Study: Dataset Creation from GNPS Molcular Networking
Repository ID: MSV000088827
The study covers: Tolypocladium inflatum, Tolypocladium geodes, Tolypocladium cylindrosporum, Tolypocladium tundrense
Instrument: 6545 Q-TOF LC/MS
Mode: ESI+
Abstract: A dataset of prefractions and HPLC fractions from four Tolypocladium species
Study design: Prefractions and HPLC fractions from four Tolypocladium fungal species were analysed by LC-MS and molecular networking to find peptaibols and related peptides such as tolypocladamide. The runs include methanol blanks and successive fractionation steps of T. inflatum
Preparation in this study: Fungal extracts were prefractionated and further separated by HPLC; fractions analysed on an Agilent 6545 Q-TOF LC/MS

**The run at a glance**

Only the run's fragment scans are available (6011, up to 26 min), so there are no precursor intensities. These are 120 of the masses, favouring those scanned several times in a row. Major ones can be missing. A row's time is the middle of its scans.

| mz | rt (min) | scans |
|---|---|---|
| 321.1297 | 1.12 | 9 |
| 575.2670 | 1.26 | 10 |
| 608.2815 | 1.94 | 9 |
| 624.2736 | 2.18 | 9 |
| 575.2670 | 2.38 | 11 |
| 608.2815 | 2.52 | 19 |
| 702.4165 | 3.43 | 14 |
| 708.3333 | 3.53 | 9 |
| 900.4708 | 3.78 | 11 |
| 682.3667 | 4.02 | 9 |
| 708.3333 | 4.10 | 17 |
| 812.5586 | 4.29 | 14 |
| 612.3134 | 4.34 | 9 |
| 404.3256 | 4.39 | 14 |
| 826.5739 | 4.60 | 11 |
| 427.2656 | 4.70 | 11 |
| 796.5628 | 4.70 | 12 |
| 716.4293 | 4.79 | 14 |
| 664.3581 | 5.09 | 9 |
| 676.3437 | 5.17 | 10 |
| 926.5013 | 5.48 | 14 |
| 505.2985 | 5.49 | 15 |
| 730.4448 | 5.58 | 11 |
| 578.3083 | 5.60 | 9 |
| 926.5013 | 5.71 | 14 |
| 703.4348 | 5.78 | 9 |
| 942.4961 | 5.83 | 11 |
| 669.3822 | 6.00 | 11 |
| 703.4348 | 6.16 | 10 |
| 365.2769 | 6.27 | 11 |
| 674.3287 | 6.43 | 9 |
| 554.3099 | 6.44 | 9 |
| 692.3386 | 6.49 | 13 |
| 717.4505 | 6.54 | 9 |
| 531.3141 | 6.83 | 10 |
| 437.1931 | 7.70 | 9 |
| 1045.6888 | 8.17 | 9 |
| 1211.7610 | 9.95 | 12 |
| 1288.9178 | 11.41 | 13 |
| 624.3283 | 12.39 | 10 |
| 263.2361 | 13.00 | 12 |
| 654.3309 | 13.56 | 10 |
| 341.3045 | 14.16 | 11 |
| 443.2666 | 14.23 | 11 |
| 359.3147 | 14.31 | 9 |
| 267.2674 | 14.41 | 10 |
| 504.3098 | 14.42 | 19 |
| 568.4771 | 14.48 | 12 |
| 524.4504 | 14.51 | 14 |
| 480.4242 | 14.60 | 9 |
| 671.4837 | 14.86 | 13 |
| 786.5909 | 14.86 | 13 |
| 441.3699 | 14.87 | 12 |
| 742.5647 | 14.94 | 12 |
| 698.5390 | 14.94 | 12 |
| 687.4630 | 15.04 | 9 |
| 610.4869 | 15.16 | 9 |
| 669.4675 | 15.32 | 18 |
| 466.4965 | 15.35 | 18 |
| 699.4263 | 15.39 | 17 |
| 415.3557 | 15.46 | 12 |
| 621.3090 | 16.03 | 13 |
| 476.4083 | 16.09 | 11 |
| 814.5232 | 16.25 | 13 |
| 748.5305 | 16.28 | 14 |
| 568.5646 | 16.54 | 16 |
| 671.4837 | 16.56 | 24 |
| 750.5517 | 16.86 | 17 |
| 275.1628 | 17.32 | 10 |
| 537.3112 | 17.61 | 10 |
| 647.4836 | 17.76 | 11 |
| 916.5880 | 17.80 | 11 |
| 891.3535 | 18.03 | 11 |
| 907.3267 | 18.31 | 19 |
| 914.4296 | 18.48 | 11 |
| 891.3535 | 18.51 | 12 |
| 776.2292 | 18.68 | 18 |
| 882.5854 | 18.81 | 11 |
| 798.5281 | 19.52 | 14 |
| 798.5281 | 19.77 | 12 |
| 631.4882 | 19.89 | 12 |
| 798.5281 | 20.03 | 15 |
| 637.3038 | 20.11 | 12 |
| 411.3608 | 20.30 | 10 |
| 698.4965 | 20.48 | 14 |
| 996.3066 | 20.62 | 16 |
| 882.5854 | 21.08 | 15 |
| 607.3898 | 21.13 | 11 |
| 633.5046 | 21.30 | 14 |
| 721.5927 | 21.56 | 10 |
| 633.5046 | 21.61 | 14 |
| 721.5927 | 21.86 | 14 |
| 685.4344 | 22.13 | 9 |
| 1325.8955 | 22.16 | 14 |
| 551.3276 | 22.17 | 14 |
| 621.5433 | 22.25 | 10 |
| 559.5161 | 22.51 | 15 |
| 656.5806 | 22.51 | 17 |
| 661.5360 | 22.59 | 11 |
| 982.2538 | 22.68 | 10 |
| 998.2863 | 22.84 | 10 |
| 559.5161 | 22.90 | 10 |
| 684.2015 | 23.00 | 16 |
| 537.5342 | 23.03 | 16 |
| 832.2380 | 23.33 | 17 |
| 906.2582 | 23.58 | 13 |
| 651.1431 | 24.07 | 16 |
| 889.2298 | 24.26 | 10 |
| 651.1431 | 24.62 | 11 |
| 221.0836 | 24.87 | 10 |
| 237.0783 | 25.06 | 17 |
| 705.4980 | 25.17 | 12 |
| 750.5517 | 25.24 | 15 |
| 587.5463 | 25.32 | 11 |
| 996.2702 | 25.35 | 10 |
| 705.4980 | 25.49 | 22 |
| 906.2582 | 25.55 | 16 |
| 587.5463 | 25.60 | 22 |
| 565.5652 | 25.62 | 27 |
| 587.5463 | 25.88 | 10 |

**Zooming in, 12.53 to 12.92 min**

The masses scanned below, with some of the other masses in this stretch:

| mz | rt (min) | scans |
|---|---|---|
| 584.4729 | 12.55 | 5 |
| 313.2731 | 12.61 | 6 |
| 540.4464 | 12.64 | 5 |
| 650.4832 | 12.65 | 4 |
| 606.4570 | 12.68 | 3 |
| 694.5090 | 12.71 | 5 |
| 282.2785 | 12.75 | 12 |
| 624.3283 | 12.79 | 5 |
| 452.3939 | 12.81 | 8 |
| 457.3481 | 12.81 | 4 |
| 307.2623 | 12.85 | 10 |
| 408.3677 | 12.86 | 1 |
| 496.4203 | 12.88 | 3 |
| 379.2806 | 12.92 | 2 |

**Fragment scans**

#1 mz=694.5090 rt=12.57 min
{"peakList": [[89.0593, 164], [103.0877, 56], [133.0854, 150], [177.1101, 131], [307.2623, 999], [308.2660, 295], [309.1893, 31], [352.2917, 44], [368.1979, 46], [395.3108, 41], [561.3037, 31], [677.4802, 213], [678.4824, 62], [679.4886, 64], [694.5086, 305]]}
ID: Likely formula C36H68O11 ([M+NH4]+, ion C36H72NO11+). Confidence 0.79.
Peak assignments: 89.0593 C4H9O2+ | 133.0854 C6H13O3+ | 307.2623 C20H35O2+ | 677.4802 C36H69O11+ (NH3 lost) | 694.5086 precursor
Chance of each structure for C36H68O11 [M+NH4]+: CCCCCC=CCC=CCCCCCCCC(=O)OCCOCCOCCOCCOCCOCCOCCOCCOCCO (in silico): 20% | none of these: 80%

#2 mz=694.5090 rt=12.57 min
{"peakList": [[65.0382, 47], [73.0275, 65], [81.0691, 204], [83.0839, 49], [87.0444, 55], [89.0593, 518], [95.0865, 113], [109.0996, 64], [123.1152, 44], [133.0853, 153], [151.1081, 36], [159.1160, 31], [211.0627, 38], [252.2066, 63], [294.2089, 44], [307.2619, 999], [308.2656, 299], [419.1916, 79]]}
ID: Likely formula C36H68O11 ([M+NH4]+, ion C36H72NO11+). A better scan would help confirm this. Confidence 0.79.
Peak assignments: 65.0382 C5H5+ | 73.0275 C3H5O2+ | 81.0691 C6H9+ | 87.0444 C4H7O2+ | 89.0593 C4H9O2+ | 133.0853 C6H13O3+ | 307.2619 C20H35O2+
Chance of each structure for C36H68O11 [M+NH4]+: CCCCCC=CCC=CCCCCCCCC(=O)OCCOCCOCCOCCOCCOCCOCCOCCOCCO (in silico): 14% | none of these: 86%

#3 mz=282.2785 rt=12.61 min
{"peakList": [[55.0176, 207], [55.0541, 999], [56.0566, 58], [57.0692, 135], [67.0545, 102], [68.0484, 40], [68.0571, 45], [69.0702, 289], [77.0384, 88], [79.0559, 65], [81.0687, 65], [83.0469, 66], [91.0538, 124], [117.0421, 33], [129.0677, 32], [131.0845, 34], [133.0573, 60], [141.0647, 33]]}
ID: The ion is C18H36NO+. Confidence 1.00. Class: Fatty Acyls.
Peak assignments: 55.0176 C3H3O+ | 55.0541 C4H7+ | 57.0692 C4H9+ | 67.0545 C5H7+ | 68.0484 C4H6N+ | 69.0702 C5H9+ | 77.0384 C6H5+ | 81.0687 C6H9+ | 91.0538 C7H7+

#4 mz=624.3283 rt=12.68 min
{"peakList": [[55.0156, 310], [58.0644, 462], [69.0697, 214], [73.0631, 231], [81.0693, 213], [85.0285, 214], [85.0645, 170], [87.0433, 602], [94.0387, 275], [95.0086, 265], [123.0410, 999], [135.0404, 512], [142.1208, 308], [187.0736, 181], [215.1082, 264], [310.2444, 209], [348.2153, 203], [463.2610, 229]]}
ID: Fragments with one fitting formula: 87.0433 C4H7O2+, 85.0285 C4H5O2+, 81.0693 C6H9+, 69.0697 C5H9+, 58.0644 C3H8N+.

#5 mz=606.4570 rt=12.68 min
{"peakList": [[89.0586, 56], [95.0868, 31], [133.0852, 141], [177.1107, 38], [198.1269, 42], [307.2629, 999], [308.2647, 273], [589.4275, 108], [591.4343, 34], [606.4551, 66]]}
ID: Tentative composition C30H65NNaO9+. Another ion of the same compound would help confirm this. Confidence 0.75.
Peak assignments: 89.0586 C4H9O2+ | 133.0852 C6H13O3+ | 198.1269 C14H16N+ | 307.2629 C20H35O2+ | 589.4275 C30H62NaO9+ (NH3 lost) | 606.4551 precursor

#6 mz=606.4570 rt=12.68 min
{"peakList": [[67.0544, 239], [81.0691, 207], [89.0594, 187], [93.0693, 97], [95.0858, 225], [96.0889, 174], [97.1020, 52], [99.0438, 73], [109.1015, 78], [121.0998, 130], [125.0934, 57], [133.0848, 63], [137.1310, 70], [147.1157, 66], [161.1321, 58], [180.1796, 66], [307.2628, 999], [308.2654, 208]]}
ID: The ion is C30H65NNaO9+. Another ion of the same compound would help confirm this. Confidence 0.93.
Peak assignments: 67.0544 C5H7+ | 81.0691 C6H9+ | 89.0594 C4H9O2+ | 93.0693 C7H9+ | 95.0858 C7H11+ | 97.1020 C7H13+ | 99.0438 C5H7O2+ | 109.1015 C8H13+ | 125.0934 C6H14NaO+ | 133.0848 C6H13O3+ | 147.1157 C11H15+ | 161.1321 C12H17+ | 307.2628 C20H35O2+

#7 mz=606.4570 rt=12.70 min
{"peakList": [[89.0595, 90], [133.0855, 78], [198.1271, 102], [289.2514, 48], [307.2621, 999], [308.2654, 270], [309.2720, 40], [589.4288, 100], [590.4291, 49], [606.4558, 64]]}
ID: Tentative composition C30H65NNaO9+. Another ion of the same compound would help confirm this. Confidence 0.61.
Peak assignments: 89.0595 C4H9O2+ | 133.0855 C6H13O3+ | 198.1271 C14H16N+ | 589.4288 C30H62NaO9+ (NH3 lost) | 606.4558 precursor

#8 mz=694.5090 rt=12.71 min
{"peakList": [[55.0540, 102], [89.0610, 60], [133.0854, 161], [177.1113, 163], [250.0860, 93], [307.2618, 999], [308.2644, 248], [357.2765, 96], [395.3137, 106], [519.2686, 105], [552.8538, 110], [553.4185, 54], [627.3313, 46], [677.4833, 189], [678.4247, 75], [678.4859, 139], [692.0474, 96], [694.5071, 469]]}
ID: Likely formula C36H68O11 ([M+NH4]+, ion C36H72NO11+). A better scan would help confirm this. Confidence 0.79.
Peak assignments: 55.0540 C4H7+ | 133.0854 C6H13O3+ | 177.1113 C8H17O4+ | 250.0860 C16H12NO2+ | 307.2618 C20H35O2+ | 357.2765 C24H37O2+ | 677.4833 C36H69O11+ (NH3 lost) | 694.5071 precursor
Chance of each structure for C36H68O11 [M+NH4]+: CCCCCC=CCC=CCCCCCCCC(=O)OCCOCCOCCOCCOCCOCCOCCOCCOCCO (in silico): 14% | none of these: 86%

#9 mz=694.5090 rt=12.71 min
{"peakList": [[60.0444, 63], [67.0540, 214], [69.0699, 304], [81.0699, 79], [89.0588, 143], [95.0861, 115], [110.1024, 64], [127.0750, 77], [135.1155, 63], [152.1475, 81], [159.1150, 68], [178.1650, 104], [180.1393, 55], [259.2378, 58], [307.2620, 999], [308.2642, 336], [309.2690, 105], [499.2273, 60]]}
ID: Likely formula C36H68O11 ([M+NH4]+, ion C36H72NO11+). A better scan would help confirm this. Confidence 0.79.
Peak assignments: 67.0540 C5H7+ | 69.0699 C5H9+ | 81.0699 C6H9+ | 89.0588 C4H9O2+ | 95.0861 C7H11+ | 127.0750 C7H11O2+ | 307.2620 C20H35O2+
Chance of each structure for C36H68O11 [M+NH4]+: CCCCCC=CCC=CCCCCCCCC(=O)OCCOCCOCCOCCOCCOCCOCCOCCOCCO (in silico): 14% | none of these: 86%

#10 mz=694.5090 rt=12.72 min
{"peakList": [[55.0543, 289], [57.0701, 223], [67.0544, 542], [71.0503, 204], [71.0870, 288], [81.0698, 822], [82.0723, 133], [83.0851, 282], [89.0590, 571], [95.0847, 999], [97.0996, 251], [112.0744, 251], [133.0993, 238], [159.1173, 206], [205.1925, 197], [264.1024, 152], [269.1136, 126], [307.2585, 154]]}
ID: Likely formula C36H68O11 ([M+NH4]+, ion C36H72NO11+). A better scan would help confirm this. Confidence 0.79.
Peak assignments: 55.0543 C4H7+ | 57.0701 C4H9+ | 67.0544 C5H7+ | 81.0698 C6H9+ | 83.0851 C6H11+ | 89.0590 C4H9O2+ | 95.0847 C7H11+ | 159.1173 C12H15+ | 264.1024 C17H14NO2+
Chance of each structure for C36H68O11 [M+NH4]+: CCCCCC=CCC=CCCCCCCCC(=O)OCCOCCOCCOCCOCCOCCOCCOCCOCCO (in silico): 14% | none of these: 86%

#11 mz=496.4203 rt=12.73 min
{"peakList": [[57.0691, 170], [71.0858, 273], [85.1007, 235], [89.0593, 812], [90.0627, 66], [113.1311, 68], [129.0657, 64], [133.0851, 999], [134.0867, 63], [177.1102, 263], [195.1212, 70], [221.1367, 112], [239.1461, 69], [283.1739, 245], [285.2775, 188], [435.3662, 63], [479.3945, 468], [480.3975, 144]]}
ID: Tentatively 3,6,9,12,15,18-Hexaoxadotriacontan-1-ol, CCCCCCCCCCCCCCOCCOCCOCCOCCOCCOCCO or a related isomer (C26H54O7, [M+NH4]+). Confidence 0.55. Class: Organooxygen compounds.
Peak assignments: 57.0691 C4H9+ | 71.0858 C5H11+ | 85.1007 C6H13+ | 283.1739 C12H27O7+ | 435.3662 C24H51O6+ (C2H7NO lost) | 479.3945 C26H55O7+ (NH3 lost)

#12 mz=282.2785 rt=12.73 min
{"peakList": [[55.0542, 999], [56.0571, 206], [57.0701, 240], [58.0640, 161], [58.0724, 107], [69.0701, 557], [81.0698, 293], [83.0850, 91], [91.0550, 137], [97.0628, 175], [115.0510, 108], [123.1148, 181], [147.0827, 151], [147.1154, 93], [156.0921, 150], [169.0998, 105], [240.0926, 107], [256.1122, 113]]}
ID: The ion is C18H36NO+. Confidence 1.00.
Peak assignments: 55.0542 C4H7+ | 57.0701 C4H9+ | 58.0640 C3H8N+ | 69.0701 C5H9+ | 81.0698 C6H9+ | 83.0850 C6H11+ (C12H25NO lost) | 91.0550 C7H7+

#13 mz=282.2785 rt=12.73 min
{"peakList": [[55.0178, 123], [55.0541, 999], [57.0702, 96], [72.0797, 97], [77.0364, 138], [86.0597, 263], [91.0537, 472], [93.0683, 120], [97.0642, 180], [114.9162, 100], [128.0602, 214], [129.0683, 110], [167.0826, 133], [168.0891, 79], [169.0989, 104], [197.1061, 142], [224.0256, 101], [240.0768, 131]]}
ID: The ion is C18H36NO+. Confidence 0.96.
Peak assignments: 55.0178 C3H3O+ | 55.0541 C4H7+ | 57.0702 C4H9+ | 72.0797 C4H10N+ | 86.0597 C4H8NO+ (C14H28 lost) | 91.0537 C7H7+ | 97.0642 C6H9O+ (C12H27N lost)

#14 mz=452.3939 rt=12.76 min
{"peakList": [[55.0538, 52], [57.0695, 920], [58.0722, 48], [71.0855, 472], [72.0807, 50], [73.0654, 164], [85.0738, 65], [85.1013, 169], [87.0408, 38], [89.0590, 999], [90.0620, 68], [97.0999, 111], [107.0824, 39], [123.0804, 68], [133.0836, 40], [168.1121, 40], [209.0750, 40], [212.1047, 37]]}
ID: Likely formula C24H50O6 ([M+NH4]+, ion C24H54NO6+). Confidence 0.92. Class: Organooxygen compounds.
Peak assignments: 55.0538 C4H7+ | 57.0695 C4H9+ | 71.0855 C5H11+ | 73.0654 C4H9O+ | 85.1013 C6H13+ | 123.0804 C8H11O+
Chance of each structure for C24H50O6 [M+NH4]+: CCCCCCCCCCCCCCOCCOCCOCCOCCOCCO: 46% | none of these: 54%

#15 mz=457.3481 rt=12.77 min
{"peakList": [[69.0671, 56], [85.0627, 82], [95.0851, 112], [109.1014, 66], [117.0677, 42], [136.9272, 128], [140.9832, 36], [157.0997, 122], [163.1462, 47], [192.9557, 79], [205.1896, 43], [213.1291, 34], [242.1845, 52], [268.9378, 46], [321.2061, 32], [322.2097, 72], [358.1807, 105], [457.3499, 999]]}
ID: The ion is C24H50NaO6+. Another ion of the same compound would help confirm this.

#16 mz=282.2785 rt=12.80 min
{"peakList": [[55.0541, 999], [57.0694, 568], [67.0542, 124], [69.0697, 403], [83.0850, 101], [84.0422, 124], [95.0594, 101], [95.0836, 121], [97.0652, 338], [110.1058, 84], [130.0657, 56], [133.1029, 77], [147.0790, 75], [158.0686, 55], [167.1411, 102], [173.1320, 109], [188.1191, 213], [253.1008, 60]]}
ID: The ion is C18H36NO+. Confidence 1.00. Class: Fatty Acyls.
Peak assignments: 55.0541 C4H7+ | 57.0694 C4H9+ | 67.0542 C5H7+ | 69.0697 C5H9+ | 83.0850 C6H11+ (C12H25NO lost) | 97.0652 C6H9O+ (C12H27N lost)

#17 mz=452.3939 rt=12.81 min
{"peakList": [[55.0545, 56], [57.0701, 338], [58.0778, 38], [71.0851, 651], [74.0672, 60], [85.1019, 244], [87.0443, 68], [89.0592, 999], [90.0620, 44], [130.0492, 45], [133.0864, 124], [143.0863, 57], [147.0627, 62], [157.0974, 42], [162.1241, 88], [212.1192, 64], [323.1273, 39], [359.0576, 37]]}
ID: Likely formula C24H50O6 ([M+NH4]+, ion C24H54NO6+). Confidence 0.92. Class: Organooxygen compounds.
Peak assignments: 55.0545 C4H7+ | 57.0701 C4H9+ | 71.0851 C5H11+ | 85.1019 C6H13+ | 87.0443 C4H7O2+ | 143.0863 C11H11+
Chance of each structure for C24H50O6 [M+NH4]+: CCCCCCCCCCCCCCOCCOCCOCCOCCOCCO: 46% | none of these: 54%

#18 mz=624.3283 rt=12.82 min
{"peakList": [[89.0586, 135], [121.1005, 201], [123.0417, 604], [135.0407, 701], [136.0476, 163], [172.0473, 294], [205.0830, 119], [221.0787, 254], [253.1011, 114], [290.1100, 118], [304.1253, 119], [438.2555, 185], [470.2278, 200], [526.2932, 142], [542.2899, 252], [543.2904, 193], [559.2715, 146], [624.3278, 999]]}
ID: Fragments with one fitting formula: 121.1005 C9H13+, 89.0586 C4H9O2+. Commonly read as 89.0586 (polyethylene glycol unit), though other structures fit.

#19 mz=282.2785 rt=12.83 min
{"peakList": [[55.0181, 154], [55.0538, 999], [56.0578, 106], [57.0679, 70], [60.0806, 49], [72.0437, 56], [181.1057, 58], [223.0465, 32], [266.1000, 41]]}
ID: The ion is C18H36NO+. Confidence 1.00. Class: Fatty Acyls.
Peak assignments: 55.0181 C3H3O+ | 55.0538 C4H7+ | 60.0806 C3H10N+ | 72.0437 C3H6NO+

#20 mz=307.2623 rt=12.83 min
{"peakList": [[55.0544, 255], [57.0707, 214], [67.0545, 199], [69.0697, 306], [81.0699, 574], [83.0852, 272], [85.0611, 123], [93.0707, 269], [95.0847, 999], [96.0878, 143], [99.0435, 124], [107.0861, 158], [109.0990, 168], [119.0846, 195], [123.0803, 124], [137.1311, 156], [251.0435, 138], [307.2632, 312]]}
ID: The ion is C20H35O2+. Confidence 1.00.
Peak assignments: 55.0544 C4H7+ | 57.0707 C4H9+ | 67.0545 C5H7+ | 69.0697 C5H9+ | 81.0699 C6H9+ | 83.0852 C6H11+ | 93.0707 C7H9+ | 95.0847 C7H11+ | 99.0435 C5H7O2+ | 107.0861 C8H11+ | 119.0846 C9H11+ (C11H24O2 lost) | 123.0803 C8H11O+ (C12H24O lost) | 307.2632 precursor

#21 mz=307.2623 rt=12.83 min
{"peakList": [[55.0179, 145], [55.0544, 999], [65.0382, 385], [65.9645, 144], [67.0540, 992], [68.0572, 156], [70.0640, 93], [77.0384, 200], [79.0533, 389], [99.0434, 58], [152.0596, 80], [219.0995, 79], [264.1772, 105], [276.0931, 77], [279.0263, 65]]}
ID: The ion is C20H35O2+. Confidence 0.99.
Peak assignments: 55.0179 C3H3O+ | 55.0544 C4H7+ | 65.0382 C5H5+ | 67.0540 C5H7+ | 77.0384 C6H5+ | 79.0533 C6H7+ | 99.0434 C5H7O2+

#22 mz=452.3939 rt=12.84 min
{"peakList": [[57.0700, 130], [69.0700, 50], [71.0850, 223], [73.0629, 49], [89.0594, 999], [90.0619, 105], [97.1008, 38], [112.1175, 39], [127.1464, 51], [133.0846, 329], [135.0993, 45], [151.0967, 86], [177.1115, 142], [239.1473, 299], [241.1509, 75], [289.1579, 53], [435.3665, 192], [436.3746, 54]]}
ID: Tentatively CCCCCCCCCCCCCCOCCOCCOCCOCCOCCO or a related isomer (C24H50O6, [M+NH4]+). Confidence 0.64. Class: Organooxygen compounds.
Peak assignments: 57.0700 C4H9+ | 69.0700 C5H9+ | 71.0850 C5H11+ | 151.0967 C6H15O4+ | 239.1473 C10H23O6+ | 435.3665 C24H51O6+ (NH3 lost)

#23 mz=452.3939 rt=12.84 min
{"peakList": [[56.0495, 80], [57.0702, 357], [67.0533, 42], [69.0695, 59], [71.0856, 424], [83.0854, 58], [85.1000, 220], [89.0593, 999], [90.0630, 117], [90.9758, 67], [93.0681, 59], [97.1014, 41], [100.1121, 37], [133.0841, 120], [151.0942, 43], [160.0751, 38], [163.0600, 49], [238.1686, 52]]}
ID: Likely formula C24H50O6 ([M+NH4]+, ion C24H54NO6+). Confidence 0.91. Class: Organooxygen compounds.
Peak assignments: 57.0702 C4H9+ | 67.0533 C5H7+ | 69.0695 C5H9+ | 71.0856 C5H11+ | 83.0854 C6H11+ | 97.1014 C7H13+ | 163.0600 C6H11O5+
Chance of each structure for C24H50O6 [M+NH4]+: CCCCCCCCCCCCCCOCCOCCOCCOCCOCCO: 46% | none of these: 54%

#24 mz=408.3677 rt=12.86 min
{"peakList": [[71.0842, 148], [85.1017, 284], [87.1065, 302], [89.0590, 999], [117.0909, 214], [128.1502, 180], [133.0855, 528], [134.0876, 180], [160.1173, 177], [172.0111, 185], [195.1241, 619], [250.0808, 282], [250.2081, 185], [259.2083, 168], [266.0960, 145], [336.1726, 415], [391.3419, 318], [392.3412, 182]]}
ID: Likely formula C22H46O5 ([M+NH4]+, ion C22H50NO5+).

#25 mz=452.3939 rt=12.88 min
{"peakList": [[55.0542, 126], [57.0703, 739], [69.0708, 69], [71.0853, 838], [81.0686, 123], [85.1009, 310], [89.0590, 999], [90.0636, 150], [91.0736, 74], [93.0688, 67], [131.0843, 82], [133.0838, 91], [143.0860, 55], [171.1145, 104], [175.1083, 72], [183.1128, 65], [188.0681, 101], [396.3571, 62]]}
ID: Likely formula C24H50O6 ([M+NH4]+, ion C24H54NO6+). Confidence 0.91. Class: Organooxygen compounds.
Peak assignments: 55.0542 C4H7+ | 57.0703 C4H9+ | 69.0708 C5H9+ | 71.0853 C5H11+ | 85.1009 C6H13+ | 93.0688 C7H9+ | 143.0860 C11H11+
Chance of each structure for C24H50O6 [M+NH4]+: CCCCCCCCCCCCCCOCCOCCOCCOCCOCCO: 46% | none of these: 54%

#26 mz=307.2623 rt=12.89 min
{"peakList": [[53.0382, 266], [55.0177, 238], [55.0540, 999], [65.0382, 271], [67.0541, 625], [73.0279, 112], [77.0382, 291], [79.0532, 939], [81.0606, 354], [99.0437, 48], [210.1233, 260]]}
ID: The ion is C20H35O2+. Confidence 0.99.
Peak assignments: 53.0382 C4H5+ | 55.0177 C3H3O+ | 55.0540 C4H7+ | 65.0382 C5H5+ | 67.0541 C5H7+ | 73.0279 C3H5O2+ | 77.0382 C6H5+ | 79.0532 C6H7+ | 99.0437 C5H7O2+

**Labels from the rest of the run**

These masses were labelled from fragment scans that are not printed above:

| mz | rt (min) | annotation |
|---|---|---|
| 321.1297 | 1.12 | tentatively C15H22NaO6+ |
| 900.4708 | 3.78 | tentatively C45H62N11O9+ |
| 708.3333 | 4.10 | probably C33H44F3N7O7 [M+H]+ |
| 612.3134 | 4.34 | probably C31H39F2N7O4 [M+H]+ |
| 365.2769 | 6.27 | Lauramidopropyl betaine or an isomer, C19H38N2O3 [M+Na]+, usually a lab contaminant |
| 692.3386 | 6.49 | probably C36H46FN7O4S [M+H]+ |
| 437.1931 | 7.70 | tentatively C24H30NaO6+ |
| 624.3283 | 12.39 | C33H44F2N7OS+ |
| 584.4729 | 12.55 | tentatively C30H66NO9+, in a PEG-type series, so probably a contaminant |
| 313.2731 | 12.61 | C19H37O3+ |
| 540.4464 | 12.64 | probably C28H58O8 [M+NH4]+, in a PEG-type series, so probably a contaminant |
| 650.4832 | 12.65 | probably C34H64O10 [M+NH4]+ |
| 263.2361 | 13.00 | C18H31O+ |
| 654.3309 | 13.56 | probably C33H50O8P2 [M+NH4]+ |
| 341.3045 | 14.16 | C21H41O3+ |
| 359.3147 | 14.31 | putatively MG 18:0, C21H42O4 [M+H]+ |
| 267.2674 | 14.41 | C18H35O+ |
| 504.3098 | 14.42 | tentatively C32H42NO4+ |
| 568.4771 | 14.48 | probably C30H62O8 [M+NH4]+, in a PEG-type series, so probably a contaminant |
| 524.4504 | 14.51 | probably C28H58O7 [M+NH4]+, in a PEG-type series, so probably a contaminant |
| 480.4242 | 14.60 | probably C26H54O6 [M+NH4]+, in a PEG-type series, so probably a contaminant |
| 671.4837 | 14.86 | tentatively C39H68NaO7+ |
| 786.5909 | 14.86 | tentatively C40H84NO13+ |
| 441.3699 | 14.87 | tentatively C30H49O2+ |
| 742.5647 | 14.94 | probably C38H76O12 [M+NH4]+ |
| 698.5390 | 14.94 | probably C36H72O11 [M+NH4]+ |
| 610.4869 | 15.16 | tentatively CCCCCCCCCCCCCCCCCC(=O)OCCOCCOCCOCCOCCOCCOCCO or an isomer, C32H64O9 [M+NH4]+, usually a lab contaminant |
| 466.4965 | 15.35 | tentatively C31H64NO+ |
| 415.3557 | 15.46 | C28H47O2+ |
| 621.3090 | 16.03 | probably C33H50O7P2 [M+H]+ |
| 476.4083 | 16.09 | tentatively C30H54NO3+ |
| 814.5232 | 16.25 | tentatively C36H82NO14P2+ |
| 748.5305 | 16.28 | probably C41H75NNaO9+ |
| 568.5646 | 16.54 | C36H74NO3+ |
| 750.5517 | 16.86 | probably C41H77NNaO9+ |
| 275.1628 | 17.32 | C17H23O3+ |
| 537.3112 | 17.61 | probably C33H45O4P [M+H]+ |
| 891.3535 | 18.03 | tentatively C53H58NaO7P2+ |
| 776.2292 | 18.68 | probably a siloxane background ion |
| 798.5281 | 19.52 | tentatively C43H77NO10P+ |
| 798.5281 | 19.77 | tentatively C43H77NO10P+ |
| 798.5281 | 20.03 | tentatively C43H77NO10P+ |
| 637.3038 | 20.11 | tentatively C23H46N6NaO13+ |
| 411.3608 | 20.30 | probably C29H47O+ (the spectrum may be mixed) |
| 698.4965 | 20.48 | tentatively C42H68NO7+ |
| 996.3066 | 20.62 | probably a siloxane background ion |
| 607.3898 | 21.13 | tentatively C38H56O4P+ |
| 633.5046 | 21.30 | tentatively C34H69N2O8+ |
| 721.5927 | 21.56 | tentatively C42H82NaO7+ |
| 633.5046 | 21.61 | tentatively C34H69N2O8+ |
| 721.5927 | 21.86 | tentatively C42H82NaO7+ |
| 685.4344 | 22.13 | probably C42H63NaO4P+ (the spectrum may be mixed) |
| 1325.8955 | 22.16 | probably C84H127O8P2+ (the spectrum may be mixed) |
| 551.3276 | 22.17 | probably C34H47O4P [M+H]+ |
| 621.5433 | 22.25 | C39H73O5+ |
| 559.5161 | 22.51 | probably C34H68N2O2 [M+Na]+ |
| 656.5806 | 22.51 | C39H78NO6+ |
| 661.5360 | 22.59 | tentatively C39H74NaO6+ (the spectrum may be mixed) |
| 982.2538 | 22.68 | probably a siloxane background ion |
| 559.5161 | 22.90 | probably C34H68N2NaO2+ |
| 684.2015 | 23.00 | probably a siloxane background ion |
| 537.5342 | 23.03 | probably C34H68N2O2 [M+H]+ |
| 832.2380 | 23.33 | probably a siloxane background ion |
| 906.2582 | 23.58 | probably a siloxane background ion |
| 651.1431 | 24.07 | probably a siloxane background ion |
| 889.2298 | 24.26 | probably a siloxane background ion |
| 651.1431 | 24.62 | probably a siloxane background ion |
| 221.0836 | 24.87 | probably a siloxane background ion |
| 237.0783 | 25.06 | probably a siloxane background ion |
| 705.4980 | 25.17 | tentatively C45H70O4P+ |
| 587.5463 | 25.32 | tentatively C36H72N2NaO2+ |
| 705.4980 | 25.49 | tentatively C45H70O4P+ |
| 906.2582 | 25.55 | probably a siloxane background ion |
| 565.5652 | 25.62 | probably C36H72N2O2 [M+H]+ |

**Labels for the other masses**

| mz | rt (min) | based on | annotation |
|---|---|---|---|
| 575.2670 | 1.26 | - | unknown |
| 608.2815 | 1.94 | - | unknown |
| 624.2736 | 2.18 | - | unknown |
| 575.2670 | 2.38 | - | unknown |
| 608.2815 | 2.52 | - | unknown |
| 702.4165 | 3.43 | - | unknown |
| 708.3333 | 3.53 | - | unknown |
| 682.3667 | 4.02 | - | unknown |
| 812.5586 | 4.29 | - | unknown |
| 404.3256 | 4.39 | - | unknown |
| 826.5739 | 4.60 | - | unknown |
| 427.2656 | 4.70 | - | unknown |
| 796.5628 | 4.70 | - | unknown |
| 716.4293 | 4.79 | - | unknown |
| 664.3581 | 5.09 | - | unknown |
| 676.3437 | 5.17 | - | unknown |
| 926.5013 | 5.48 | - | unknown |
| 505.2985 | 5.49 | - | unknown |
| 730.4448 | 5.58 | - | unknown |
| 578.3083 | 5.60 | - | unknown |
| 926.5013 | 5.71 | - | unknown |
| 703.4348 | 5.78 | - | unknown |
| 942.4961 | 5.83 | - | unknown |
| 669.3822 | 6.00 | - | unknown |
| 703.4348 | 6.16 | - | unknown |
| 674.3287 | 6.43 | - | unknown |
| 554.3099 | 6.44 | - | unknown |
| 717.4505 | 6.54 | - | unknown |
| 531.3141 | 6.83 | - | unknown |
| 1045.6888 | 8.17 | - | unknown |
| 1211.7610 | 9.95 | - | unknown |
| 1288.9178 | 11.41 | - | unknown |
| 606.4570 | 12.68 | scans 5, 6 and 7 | tentatively C30H65NNaO9+ |
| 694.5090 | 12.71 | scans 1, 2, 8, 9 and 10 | probably C36H68O11 [M+NH4]+ |
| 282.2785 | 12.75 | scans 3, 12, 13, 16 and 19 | C18H36NO+ |
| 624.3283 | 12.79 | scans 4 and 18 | unknown |
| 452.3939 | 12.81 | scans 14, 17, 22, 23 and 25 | tentatively CCCCCCCCCCCCCCOCCOCCOCCOCCOCCO or an isomer, C24H50O6 [M+NH4]+, usually a lab contaminant |
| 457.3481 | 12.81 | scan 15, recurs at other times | probably C24H50NaO6+ (perhaps background, or a peak's tail) |
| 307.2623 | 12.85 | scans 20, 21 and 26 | C20H35O2+ |
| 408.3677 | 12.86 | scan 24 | probably C22H46O5 [M+NH4]+, in a PEG-type series, so probably a contaminant |
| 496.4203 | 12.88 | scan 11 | tentatively 3,6,9,12,15,18-Hexaoxadotriacontan-1-ol or an isomer, C26H54O7 [M+NH4]+, usually a lab contaminant |
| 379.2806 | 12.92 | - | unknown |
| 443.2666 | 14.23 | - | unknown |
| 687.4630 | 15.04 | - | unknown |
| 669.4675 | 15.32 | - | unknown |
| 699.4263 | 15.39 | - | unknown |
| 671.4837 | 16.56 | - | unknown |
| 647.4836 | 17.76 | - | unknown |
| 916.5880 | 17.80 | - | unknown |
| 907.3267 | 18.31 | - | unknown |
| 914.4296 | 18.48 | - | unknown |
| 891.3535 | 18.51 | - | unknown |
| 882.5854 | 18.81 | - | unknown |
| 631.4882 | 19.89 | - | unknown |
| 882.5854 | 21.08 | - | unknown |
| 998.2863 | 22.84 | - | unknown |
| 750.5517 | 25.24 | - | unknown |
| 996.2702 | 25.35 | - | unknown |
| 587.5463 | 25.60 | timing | probably [M+Na]+ of the molecule that gives 565.5652 (C36H72N2O2) |
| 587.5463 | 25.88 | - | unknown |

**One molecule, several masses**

- At 25.62 min, 2 masses probably come from one molecule, C36H72N2O2: 565.5652 [M+H]+ and 587.5463 [M+Na]+.